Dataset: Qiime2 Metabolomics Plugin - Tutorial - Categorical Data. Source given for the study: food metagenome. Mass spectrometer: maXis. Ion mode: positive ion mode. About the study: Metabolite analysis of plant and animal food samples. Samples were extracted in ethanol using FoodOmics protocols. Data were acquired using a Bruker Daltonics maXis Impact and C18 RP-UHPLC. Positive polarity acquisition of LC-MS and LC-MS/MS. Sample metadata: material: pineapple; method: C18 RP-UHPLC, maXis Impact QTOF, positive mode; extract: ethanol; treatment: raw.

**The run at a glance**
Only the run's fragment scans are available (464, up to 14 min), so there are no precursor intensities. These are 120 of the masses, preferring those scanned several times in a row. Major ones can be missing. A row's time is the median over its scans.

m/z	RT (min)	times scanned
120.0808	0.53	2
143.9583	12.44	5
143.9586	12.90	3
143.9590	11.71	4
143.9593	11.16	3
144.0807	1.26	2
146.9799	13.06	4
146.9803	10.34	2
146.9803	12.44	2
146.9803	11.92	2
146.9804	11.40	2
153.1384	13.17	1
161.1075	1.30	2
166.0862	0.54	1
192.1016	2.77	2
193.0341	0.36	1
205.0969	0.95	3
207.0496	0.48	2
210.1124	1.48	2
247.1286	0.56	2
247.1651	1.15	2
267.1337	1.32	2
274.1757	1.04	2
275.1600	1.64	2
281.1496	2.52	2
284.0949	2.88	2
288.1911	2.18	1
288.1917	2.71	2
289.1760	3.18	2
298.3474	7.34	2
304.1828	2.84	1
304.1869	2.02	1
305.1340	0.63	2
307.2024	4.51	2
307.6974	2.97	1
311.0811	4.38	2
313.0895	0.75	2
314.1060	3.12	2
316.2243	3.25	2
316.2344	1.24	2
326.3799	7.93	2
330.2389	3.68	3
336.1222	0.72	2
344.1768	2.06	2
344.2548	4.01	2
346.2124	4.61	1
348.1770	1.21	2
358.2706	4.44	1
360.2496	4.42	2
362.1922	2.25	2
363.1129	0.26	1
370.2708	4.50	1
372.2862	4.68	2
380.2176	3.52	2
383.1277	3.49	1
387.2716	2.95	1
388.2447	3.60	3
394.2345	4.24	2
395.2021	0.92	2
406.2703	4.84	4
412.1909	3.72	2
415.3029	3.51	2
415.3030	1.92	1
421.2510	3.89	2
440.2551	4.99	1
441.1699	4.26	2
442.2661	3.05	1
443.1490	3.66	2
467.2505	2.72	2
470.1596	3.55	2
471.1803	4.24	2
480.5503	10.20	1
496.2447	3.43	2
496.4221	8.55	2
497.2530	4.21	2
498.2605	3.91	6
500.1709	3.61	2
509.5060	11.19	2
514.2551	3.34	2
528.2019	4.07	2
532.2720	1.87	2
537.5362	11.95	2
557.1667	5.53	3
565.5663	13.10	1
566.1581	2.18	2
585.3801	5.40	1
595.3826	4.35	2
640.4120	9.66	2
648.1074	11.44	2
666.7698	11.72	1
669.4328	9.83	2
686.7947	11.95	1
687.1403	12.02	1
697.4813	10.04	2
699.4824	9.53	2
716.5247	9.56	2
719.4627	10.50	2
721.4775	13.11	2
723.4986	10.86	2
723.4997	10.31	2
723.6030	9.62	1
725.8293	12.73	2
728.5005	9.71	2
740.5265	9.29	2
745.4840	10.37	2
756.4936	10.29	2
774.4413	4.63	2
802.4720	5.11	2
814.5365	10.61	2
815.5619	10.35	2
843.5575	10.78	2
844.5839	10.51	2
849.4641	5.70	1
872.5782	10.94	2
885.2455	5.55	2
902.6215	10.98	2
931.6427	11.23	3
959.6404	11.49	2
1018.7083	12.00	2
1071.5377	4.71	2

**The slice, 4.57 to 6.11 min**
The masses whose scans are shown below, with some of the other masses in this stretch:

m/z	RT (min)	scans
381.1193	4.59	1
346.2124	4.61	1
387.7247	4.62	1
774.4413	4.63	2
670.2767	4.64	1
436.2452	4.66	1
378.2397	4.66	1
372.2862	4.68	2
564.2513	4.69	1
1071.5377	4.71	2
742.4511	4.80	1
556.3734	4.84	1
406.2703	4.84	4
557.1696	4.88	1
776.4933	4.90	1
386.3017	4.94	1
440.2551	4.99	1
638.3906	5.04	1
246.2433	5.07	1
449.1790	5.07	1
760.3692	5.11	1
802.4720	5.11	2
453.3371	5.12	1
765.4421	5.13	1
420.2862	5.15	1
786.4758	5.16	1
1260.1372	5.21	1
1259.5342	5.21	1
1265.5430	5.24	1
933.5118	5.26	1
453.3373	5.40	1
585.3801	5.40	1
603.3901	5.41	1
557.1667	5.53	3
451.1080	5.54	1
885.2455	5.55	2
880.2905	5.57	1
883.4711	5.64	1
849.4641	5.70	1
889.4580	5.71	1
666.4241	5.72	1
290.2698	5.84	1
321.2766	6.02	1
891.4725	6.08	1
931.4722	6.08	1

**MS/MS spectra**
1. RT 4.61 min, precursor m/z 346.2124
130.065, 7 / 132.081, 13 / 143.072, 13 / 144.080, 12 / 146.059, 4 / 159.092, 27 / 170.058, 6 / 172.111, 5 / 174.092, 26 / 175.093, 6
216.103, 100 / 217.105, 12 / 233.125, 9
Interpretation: [M+H]+ of C19H27N3O3; a weak lead is CCOC(=O)C(Cc1c[nH]c2ccccc12)NC(=O)C(N)CC(C)C or something close to it.
Peak assignments:
216.103: C13H14NO2+
174.092: C11H12NO+
159.092: C10H11N2+
144.080: C10H10N+
143.072: C10H9N+•
132.081: C9H10N+
130.065: C9H8N+

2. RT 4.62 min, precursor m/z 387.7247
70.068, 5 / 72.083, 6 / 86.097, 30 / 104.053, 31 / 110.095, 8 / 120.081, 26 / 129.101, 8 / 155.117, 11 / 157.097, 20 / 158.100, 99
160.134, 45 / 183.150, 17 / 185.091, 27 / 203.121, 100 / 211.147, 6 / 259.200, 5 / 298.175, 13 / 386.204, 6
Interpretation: By mass alone: 157.097 C7H13N2O2+, 120.081 C8H10N+. Commonly read as 120.081 (phenylalanine immonium), though other structures fit.

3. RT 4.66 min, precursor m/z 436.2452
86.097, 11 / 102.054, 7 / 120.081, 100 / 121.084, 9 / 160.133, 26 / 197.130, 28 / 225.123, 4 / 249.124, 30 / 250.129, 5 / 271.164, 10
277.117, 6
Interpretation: C22H34N3O6+; most likely C22H33N3O6 as [M+H]+. No structure assigned.
Candidates for C22H33N3O6 [M+H]+, with the chance of each:
CCOC(=O)C(CC(C)C)NC(=O)C(CCC(=O)O)NC(=O)C(N)Cc1ccccc1 (in silico) 0.12
none of these 0.88
Peak assignments:
249.124: C13H17N2O3+
225.123: C11H17N2O3+
160.133: C8H18NO2+
120.081: C8H10N+
86.097: C5H12N+

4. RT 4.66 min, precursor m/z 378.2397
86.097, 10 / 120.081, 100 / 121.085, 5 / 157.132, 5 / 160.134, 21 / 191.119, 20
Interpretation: [M+H]+ of C20H31N3O4; a weak lead is Leu-Phe-Val, CC(C)CC(N)C(=O)NC(Cc1ccccc1)C(=O)NC(C(=O)O)C(C)C or something close to it.
Peak assignments:
191.119: C11H15N2O+
120.081: C8H10N+
86.097: C5H12N+

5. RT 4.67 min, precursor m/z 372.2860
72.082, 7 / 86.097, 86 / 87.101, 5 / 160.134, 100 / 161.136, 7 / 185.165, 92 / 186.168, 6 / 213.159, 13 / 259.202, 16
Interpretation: C19H38N3O4+; most likely C19H37N3O4 as [M+H]+. No structure assigned. Class: Polypeptides.
Peak assignments:
259.202: C13H27N2O3+
185.165: C10H21N2O+
160.134: C8H18NO2+
86.097: C5H12N+
72.082: C4H10N+

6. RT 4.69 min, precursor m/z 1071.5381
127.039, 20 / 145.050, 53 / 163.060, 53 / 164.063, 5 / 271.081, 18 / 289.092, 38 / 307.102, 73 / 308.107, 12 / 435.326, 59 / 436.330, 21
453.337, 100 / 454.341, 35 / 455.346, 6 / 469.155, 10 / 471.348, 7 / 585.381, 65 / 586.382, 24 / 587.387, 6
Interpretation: Ion formula probably C53H83O22+.
Peak assignments:
471.348: C30H47O4+
469.155: C18H29O14+
453.337: C30H45O3+
435.326: C30H43O2+
307.102: C12H19O9+
289.092: C12H17O8+
271.081: C12H15O7+
163.060: C6H11O5+
145.050: C6H9O4+
127.039: C6H7O3+

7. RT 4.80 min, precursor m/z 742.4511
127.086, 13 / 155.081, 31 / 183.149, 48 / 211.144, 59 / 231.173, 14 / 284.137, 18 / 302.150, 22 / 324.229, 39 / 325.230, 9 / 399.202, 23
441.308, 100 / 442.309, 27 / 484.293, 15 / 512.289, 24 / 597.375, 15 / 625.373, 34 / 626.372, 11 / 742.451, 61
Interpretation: [M+H]+ of C38H59N7O8; a weak lead is CCC(C)C(NC(=O)C(NC(=O)C1CCCN1C(=O)C(Cc1ccccc1)NC(=O)C1CCCN1C(=O)CN)C(C)CC)C(=O)NC(C(=O)O)C(C)C or something close to it. Class: Polypeptides.
Candidates for C38H59N7O8 [M+H]+, with the chance of each:
CCC(C)C(NC(=O)C(NC(=O)C1CCCN1C(=O)C(Cc1ccccc1)NC(=O)C1CCCN1C(=O)CN)C(C)CC)C(=O)NC(C(=O)O)C(C)C 0.42
CCC(C)C(NC(=O)C1CCCN1C(=O)C(Cc1ccccc1)NC(=O)C1CCCN1C(=O)CN)C(=O)NC(CC(C)C)C(=O)NC(C(=O)O)C(C)C 0.12
none of these 0.46
Peak assignments:
742.451: C38H60N7O8+ precursor
597.375: C32H49N6O5+
484.293: C26H38N5O4+
441.308: C22H41N4O5+
324.229: C17H30N3O3+
302.150: C16H20N3O3+
231.173: C14H21N3+•
211.144: C11H19N2O2+
183.149: C10H19N2O+
155.081: C7H11N2O2+
127.086: C6H11N2O+

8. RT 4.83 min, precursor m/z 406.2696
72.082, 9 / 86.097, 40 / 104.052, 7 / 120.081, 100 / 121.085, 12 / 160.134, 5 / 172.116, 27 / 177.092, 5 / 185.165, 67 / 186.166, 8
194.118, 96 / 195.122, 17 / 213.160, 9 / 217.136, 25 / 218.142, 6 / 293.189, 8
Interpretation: C22H36N3O4+; most likely C22H35N3O4 as [M+H]+. No structure assigned.
Candidates for C22H35N3O4 [M+H]+, with the chance of each:
CCOC(=O)C(Cc1ccccc1)NC(=O)C(NC(=O)C(N)CC(C)C)C(C)C (in silico) 0.16
CCOC(=O)C(Cc1ccccc1)NC(=O)C(NC(=O)C(N)C(C)CC)C(C)C (in silico) 0.05
none of these 0.79
Peak assignments:
293.189: C21H25O+
213.160: C11H21N2O2+
194.118: C11H16NO2+
185.165: C10H21N2O+
160.134: C8H18NO2+
120.081: C8H10N+
86.097: C5H12N+

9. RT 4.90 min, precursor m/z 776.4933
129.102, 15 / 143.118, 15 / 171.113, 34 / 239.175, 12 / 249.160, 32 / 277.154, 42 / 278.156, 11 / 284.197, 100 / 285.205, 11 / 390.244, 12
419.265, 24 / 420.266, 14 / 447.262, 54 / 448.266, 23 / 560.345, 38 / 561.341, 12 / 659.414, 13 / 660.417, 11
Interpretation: By mass alone: 171.113 C8H15N2O2+, 143.118 C7H15N2O+, 129.102 C6H13N2O+.

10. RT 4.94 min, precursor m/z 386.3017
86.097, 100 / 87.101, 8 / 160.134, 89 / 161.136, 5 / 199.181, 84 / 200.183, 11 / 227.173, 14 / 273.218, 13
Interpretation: C20H40N3O4+; most likely C20H39N3O4 as [M+H]+. No structure assigned. Class: Polypeptides.
Peak assignments:
273.218: C14H29N2O3+
199.181: C11H23N2O+
160.134: C8H18NO2+
86.097: C5H12N+

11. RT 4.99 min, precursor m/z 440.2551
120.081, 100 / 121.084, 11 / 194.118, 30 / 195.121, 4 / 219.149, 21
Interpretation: C25H34N3O4+; most likely C25H33N3O4 as [M+H]+. No structure assigned.
Candidates for C25H33N3O4 [M+H]+, with the chance of each:
CCOC(=O)C(Cc1ccccc1)NC(=O)C(NC(=O)C(N)Cc1ccccc1)C(C)C (in silico) 0.20
none of these 0.80
Peak assignments:
219.149: C13H19N2O+
194.118: C11H16NO2+
120.081: C8H10N+

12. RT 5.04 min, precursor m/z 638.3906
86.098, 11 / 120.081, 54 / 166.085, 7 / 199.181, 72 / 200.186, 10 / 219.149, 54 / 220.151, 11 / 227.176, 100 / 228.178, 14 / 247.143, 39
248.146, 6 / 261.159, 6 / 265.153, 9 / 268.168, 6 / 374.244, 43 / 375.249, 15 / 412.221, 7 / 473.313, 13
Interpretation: C35H52N5O6+; most likely C35H51N5O6 as [M+H]+. No structure assigned.
Peak assignments:
473.313: C26H41N4O4+
412.221: C18H30N5O6+
374.244: C21H32N3O3+
247.143: C12H17N5O+•
227.176: C12H23N2O2+
219.149: C13H19N2O+
199.181: C11H23N2O+
120.081: C8H10N+

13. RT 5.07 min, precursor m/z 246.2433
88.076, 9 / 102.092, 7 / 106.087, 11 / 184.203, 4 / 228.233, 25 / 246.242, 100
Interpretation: Ion formula C14H32NO2+; adduct and structure open.
Peak assignments:
246.242: C14H32NO2+ precursor
228.233: C14H30NO+ (H2O lost)

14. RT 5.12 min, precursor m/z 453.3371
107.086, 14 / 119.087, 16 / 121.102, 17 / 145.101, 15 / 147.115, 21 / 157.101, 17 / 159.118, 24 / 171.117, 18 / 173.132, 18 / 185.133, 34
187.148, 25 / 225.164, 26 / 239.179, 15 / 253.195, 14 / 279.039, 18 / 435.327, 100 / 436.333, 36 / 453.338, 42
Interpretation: Ion formula C30H45O3+; adduct and structure open.
Peak assignments:
453.338: C30H45O3+ precursor
435.327: C30H43O2+ (H2O lost)
253.195: C19H25+
239.179: C18H23+
225.164: C17H21+
187.148: C14H19+
185.133: C14H17+
173.132: C13H17+
171.117: C13H15+
157.101: C12H13+
145.101: C11H13+
121.102: C9H13+
107.086: C8H11+

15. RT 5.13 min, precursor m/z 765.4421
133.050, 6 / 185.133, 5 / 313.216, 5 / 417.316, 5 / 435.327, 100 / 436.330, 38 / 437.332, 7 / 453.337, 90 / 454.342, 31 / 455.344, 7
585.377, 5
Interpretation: Ion formula C41H65O13+; adduct and structure open.
Peak assignments:
585.377: C35H53O7+
453.337: C30H45O3+
435.327: C30H43O2+
417.316: C30H41O+
313.216: C21H29O2+
185.133: C14H17+
133.050: C5H9O4+

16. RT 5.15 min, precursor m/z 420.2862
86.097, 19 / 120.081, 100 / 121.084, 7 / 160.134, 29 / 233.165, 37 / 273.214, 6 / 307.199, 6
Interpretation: C23H38N3O4+; most likely C23H37N3O4 as [M+H]+. No structure assigned.
Peak assignments:
233.165: C14H21N2O+
160.134: C8H18NO2+
120.081: C8H10N+
86.097: C5H12N+

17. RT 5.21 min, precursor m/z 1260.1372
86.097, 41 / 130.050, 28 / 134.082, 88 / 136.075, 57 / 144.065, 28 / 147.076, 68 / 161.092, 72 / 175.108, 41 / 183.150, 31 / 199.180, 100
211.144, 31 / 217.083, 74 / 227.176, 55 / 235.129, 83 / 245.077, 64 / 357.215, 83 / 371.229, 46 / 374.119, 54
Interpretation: By mass alone: 161.092 C6H13N2O3+, 147.076 C5H11N2O3+, 136.075 C8H10NO+, 134.082 C5H12NO3+, 130.050 C5H8NO3+. Commonly read as 136.075 (tyrosine immonium), though other structures fit.

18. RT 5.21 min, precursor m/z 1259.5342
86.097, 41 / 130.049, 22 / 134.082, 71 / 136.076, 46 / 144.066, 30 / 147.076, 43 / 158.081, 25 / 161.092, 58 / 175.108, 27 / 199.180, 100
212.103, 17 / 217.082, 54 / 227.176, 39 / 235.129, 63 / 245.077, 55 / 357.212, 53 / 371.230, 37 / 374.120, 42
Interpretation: By mass alone: 161.092 C6H13N2O3+, 158.081 C7H12NO3+, 147.076 C5H11N2O3+, 144.066 C6H10NO3+, 136.076 C8H10NO+, 134.082 C5H12NO3+. Commonly read as 136.076 (tyrosine immonium), though other structures fit.

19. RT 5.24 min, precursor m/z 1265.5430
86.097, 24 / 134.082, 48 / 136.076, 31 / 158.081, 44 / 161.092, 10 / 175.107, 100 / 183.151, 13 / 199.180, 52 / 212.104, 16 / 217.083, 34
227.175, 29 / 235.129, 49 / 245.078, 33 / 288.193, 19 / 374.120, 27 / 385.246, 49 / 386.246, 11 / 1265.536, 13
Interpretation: By mass alone: 161.092 C6H13N2O3+, 158.081 C7H12NO3+, 136.076 C8H10NO+, 134.082 C5H12NO3+, 86.097 C5H12N+. Commonly read as 136.076 (tyrosine immonium), 86.097 (leucine or isoleucine immonium), though other structures fit.

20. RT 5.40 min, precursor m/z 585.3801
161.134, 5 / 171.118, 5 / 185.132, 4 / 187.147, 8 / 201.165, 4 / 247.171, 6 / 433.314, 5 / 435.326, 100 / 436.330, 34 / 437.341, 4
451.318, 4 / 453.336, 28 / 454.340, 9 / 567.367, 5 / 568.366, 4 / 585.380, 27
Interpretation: Ion formula C35H53O7+; adduct and structure open.
Peak assignments:
585.380: C35H53O7+ precursor
567.367: C35H51O6+ (H2O lost)
453.336: C30H45O3+
437.341: C30H45O2+
435.326: C30H43O2+
201.165: C15H21+
185.132: C14H17+

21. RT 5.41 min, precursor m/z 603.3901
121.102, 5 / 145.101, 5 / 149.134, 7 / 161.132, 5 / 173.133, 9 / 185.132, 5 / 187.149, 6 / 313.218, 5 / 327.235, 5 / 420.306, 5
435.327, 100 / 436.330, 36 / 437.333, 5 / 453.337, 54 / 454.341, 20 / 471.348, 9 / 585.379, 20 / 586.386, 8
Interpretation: Ion formula C35H55O8+; adduct and structure open.
Peak assignments:
585.379: C35H53O7+ (H2O lost)
471.348: C30H47O4+
453.337: C30H45O3+
435.327: C30H43O2+
187.149: C14H19+
185.132: C14H17+
173.133: C13H17+
145.101: C11H13+
121.102: C9H13+

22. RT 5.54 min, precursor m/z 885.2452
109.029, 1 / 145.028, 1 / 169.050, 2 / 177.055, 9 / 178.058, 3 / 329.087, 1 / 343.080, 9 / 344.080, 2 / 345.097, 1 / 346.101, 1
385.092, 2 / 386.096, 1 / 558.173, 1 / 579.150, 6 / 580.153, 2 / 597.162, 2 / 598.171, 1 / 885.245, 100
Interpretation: [M+Na]+ of C40H46O21: COc1cc(C=CC(=O)OCC2OC(COC(C)=O)(OC3OC(COC(C)=O)C(OC(C)=O)C(O)C3OC(C)=O)C(OC(=O)C=Cc3ccc(O)c(OC)c3)C2O)ccc1O, or an isomer much like it. Class: Carboxylic acids and derivatives.
Candidates for C40H46O21 [M+Na]+, with the chance of each:
COc1cc(C=CC(=O)OCC2OC(COC(C)=O)(OC3OC(COC(C)=O)C(OC(C)=O)C(O)C3OC(C)=O)C(OC(=O)C=Cc3ccc(O)c(OC)c3)C2O)ccc1O 0.17
COc1cc(C=CC(=O)OCC2OC(COC(C)=O)(OC3OC(COC(C)=O)C(O)C(OC(C)=O)C3OC(C)=O)C(OC(=O)C=Cc3ccc(O)c(OC)c3)C2O)ccc1O 0.10
COc1cc(C=CC(=O)OCC2OC(COC(C)=O)(OC3OC(COC(C)=O)C(OC(C)=O)C(OC(C)=O)C3O)C(OC(=O)C=Cc3ccc(O)c(OC)c3)C2O)ccc1O 0.06
COc1cc(C=CC(=O)OCC2OC(CO)(OC3OC(COC(C)=O)C(OC(C)=O)C(O)C3OC(C)=O)C(OC(=O)C=Cc3ccc(OC(C)=O)c(OC)c3)C2O)ccc1O (in silico) 0.04
none of these 0.63
Peak assignments:
385.092: C20H17O8+
345.097: C18H17O7+
343.080: C16H16NaO7+
329.087: C14H17O9+
177.055: C10H9O3+
169.050: C8H9O4+
145.028: C9H5O2+
109.029: C6H5O2+

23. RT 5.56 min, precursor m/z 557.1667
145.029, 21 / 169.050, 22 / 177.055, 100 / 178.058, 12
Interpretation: Ion formula C28H29O12+; adduct and structure open. Class: Cinnamic acids and derivatives.
Peak assignments:
177.055: C10H9O3+
169.050: C8H9O4+
145.029: C9H5O2+

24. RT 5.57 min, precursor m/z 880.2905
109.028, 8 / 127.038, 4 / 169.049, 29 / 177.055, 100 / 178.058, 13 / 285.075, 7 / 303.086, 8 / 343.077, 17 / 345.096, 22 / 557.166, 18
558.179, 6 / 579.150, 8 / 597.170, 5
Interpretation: Comes out with scan 22, and the two masses fit one molecule, C40H46O21, as [M+Na]+ there and [M+NH4]+ here. From this scan alone: [M+NH4]+ of C40H46O21; a weak lead is COc1cc(C=CC(=O)OCC2OC(COC(C)=O)(OC3OC(COC(C)=O)C(O)C(OC(C)=O)C3OC(C)=O)C(OC(=O)C=Cc3ccc(O)c(OC)c3)C2O)ccc1O or something close to it. Class: Carboxylic acids and derivatives.
Peak assignments:
579.150: C30H27O12+
557.166: C28H29O12+
345.096: C18H17O7+
303.086: C16H15O6+
177.055: C10H9O3+
169.049: C8H9O4+
109.028: C6H5O2+

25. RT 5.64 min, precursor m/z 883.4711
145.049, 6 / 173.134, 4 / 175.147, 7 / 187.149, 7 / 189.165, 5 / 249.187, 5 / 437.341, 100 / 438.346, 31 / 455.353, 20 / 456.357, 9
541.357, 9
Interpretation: C45H71O17+; most likely C45H70O17 as [M+H]+. No structure assigned.
Peak assignments:
455.353: C30H47O3+
437.341: C30H45O2+
189.165: C14H21+
187.149: C14H19+
145.049: C6H9O4+

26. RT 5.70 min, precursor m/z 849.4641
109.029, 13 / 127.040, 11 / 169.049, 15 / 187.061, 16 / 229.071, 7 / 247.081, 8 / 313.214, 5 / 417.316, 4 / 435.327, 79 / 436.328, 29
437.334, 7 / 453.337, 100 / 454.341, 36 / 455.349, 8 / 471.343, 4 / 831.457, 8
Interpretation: Ion formula C45H69O15+; adduct and structure open. Class: Steroids and steroid derivatives.
Peak assignments:
453.337: C30H45O3+
435.327: C30H43O2+
417.316: C30H41O+
247.081: C10H15O7+
229.071: C10H13O6+
169.049: C8H9O4+
127.040: C6H7O3+
109.029: C6H5O2+

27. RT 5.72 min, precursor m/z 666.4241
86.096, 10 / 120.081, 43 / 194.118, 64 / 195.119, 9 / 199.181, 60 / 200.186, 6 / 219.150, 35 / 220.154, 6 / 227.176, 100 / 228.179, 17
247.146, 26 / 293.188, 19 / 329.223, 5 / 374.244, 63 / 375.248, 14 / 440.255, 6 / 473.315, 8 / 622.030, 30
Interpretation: By mass alone: 120.081 C8H10N+, 86.096 C5H12N+. Commonly read as 120.081 (phenylalanine immonium), though other structures fit.

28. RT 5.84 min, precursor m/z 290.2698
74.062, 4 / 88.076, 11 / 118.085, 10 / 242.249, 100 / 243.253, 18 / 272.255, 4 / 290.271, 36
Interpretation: C16H36NO3+; most likely C16H35NO3 as [M+H]+. No structure assigned. Class: Organonitrogen compounds.
Candidates for C16H35NO3 [M+H]+, with the chance of each:
N,N-bis(2-hydroxyethyl)dodecan-1-amine oxide, CCCCCCCCCCCC[N+]([O-])(CCO)CCO 0.46
none of these 0.54
Peak assignments:
290.271: C16H36NO3+ precursor
242.249: C15H32NO+ (CH4O2 lost)
118.085: C5H12NO2+
88.076: C4H10NO+

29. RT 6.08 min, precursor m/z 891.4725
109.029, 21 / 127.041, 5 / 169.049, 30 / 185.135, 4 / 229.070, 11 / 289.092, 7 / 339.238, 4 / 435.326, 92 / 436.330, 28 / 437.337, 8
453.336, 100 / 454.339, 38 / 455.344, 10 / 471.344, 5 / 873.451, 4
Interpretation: Ion formula probably C47H71O16+.
Peak assignments:
453.336: C30H45O3+
435.326: C30H43O2+
339.238: C16H35O7+
289.092: C12H17O8+
169.049: C8H9O4+
109.029: C6H5O2+

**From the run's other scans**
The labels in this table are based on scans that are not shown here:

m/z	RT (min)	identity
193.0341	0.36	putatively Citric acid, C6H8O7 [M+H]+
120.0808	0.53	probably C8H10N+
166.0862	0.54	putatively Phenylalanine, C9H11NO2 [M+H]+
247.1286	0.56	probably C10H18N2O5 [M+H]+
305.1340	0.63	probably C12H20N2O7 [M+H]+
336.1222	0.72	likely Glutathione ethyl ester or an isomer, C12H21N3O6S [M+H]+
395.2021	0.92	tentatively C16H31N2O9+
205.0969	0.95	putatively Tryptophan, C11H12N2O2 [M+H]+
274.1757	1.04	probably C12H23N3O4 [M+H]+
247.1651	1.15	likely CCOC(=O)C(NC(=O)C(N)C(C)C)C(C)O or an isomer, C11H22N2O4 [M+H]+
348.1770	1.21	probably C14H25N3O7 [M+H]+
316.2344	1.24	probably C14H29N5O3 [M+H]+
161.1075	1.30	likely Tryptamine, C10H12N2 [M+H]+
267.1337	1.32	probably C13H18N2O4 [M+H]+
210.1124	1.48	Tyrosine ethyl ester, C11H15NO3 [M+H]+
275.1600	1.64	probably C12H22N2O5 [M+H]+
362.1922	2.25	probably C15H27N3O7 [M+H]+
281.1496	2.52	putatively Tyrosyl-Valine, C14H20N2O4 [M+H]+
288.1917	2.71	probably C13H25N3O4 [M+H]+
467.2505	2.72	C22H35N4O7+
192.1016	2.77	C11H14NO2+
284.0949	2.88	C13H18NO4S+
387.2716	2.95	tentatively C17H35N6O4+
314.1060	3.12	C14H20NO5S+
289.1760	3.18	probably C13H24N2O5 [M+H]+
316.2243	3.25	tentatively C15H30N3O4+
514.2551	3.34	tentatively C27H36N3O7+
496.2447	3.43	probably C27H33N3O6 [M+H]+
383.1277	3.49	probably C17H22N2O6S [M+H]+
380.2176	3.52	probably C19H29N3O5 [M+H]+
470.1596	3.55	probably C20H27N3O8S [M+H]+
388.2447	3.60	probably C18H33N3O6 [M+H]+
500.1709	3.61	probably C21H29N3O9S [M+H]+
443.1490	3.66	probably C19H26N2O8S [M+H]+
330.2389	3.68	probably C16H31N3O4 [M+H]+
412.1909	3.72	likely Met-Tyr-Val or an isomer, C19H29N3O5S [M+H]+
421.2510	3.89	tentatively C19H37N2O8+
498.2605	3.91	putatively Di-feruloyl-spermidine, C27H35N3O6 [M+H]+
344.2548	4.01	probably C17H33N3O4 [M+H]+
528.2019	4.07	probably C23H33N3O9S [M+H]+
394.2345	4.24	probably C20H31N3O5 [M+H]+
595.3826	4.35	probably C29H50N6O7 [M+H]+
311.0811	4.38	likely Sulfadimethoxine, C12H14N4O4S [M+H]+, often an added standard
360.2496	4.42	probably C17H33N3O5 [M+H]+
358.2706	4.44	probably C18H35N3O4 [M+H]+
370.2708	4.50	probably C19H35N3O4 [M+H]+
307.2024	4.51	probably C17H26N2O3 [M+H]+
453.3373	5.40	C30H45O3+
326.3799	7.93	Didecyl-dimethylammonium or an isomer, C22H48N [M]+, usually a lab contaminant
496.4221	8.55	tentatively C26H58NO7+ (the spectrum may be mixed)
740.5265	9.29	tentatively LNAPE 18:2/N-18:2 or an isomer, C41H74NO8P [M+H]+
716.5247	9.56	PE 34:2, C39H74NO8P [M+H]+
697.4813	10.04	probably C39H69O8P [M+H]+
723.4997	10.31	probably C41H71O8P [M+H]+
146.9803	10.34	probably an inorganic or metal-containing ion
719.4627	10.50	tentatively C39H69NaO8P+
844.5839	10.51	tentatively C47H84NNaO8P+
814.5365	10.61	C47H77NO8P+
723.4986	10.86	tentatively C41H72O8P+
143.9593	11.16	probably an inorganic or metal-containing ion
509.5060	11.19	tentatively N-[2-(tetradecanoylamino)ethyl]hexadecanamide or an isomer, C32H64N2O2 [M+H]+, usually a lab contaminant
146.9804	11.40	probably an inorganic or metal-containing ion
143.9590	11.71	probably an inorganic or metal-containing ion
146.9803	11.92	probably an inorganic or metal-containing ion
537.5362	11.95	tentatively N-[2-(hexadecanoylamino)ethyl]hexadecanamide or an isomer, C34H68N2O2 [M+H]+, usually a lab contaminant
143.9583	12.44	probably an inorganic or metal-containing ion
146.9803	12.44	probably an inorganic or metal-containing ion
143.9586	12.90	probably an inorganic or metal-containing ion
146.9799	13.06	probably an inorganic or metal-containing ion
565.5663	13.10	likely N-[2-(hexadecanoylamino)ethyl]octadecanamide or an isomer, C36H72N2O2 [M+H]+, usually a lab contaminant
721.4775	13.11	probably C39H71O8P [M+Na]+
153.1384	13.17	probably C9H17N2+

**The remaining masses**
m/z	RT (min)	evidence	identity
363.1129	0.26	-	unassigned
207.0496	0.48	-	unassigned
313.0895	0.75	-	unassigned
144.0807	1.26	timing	probably [M+H-NH3]+ of the molecule that gives 161.1075 (likely Tryptamine)
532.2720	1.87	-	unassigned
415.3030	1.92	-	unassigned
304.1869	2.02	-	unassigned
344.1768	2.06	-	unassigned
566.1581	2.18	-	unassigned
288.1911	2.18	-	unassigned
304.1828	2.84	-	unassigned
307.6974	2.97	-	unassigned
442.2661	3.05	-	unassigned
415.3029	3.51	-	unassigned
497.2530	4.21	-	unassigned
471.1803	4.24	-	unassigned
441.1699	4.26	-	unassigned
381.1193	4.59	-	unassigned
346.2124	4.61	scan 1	tentatively CCOC(=O)C(Cc1c[nH]c2ccccc12)NC(=O)C(N)CC(C)C or an isomer, C19H27N3O3 [M+H]+
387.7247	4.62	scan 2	unassigned
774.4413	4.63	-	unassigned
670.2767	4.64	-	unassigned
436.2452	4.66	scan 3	probably C22H33N3O6 [M+H]+
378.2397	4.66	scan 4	tentatively Leu-Phe-Val or an isomer, C20H31N3O4 [M+H]+
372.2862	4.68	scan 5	probably C19H37N3O4 [M+H]+
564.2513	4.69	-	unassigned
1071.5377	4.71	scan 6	tentatively C53H83O22+
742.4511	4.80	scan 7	tentatively CCC(C)C(NC(=O)C(NC(=O)C1CCCN1C(=O)C(Cc1ccccc1)NC(=O)C1CCCN1C(=O)CN)C(C)CC)C(=O)NC(C(=O)O)C(C)C or an isomer, C38H59N7O8 [M+H]+
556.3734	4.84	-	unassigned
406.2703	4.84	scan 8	probably C22H35N3O4 [M+H]+
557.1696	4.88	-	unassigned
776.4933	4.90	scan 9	unassigned
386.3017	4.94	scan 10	probably C20H39N3O4 [M+H]+
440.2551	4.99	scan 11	probably C25H33N3O4 [M+H]+
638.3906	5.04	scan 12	probably C35H51N5O6 [M+H]+
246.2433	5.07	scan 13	C14H32NO2+
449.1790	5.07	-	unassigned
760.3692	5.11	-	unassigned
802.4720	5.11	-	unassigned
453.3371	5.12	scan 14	C30H45O3+
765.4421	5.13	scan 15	C41H65O13+
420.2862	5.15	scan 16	probably C23H37N3O4 [M+H]+
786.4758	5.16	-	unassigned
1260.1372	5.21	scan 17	unassigned
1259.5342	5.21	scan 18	unassigned
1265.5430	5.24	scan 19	unassigned
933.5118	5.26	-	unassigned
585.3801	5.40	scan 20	C35H53O7+
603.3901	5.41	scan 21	C35H55O8+
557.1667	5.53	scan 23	C28H29O12+
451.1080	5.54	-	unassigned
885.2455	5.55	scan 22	COc1cc(C=CC(=O)OCC2OC(COC(C)=O)(OC3OC(COC(C)=O)C(OC(C)=O)C(O)C3OC(C)=O)C(OC(=O)C=Cc3ccc(O)c(OC)c3)C2O)ccc1O or an isomer, C40H46O21 [M+Na]+
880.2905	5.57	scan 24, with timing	tentatively COc1cc(C=CC(=O)OCC2OC(COC(C)=O)(OC3OC(COC(C)=O)C(O)C(OC(C)=O)C3OC(C)=O)C(OC(=O)C=Cc3ccc(O)c(OC)c3)C2O)ccc1O or an isomer, C40H46O21 [M+NH4]+, though it may just be [M+NH4]+ of the molecule that gives 885.2455 (C40H46O21)
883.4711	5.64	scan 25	probably C45H70O17 [M+H]+
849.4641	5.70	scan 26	C45H69O15+
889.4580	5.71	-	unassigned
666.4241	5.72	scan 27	unassigned
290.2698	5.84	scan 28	probably C16H35NO3 [M+H]+
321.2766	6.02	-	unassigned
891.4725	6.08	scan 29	tentatively C47H71O16+
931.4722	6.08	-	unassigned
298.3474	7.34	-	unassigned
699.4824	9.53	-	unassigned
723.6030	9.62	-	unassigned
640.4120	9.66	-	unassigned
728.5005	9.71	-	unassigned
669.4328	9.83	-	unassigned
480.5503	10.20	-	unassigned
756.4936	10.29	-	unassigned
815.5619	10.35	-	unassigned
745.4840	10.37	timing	probably [M+Na]+ of the molecule that gives 723.4997 (C41H71O8P)
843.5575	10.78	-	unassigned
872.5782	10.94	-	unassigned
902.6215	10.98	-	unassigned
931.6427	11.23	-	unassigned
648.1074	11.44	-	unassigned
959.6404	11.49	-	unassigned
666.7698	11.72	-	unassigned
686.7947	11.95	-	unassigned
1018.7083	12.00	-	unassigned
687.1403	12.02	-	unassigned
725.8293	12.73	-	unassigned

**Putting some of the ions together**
- At 1.30 min, 2 masses probably come from one molecule, likely Tryptamine (C10H12N2): 161.1075 [M+H]+ and 144.0807 [M+H-NH3]+.
- At 10.31 min, 2 masses probably come from one molecule, C41H71O8P: 723.4997 [M+H]+ and 745.4840 [M+Na]+.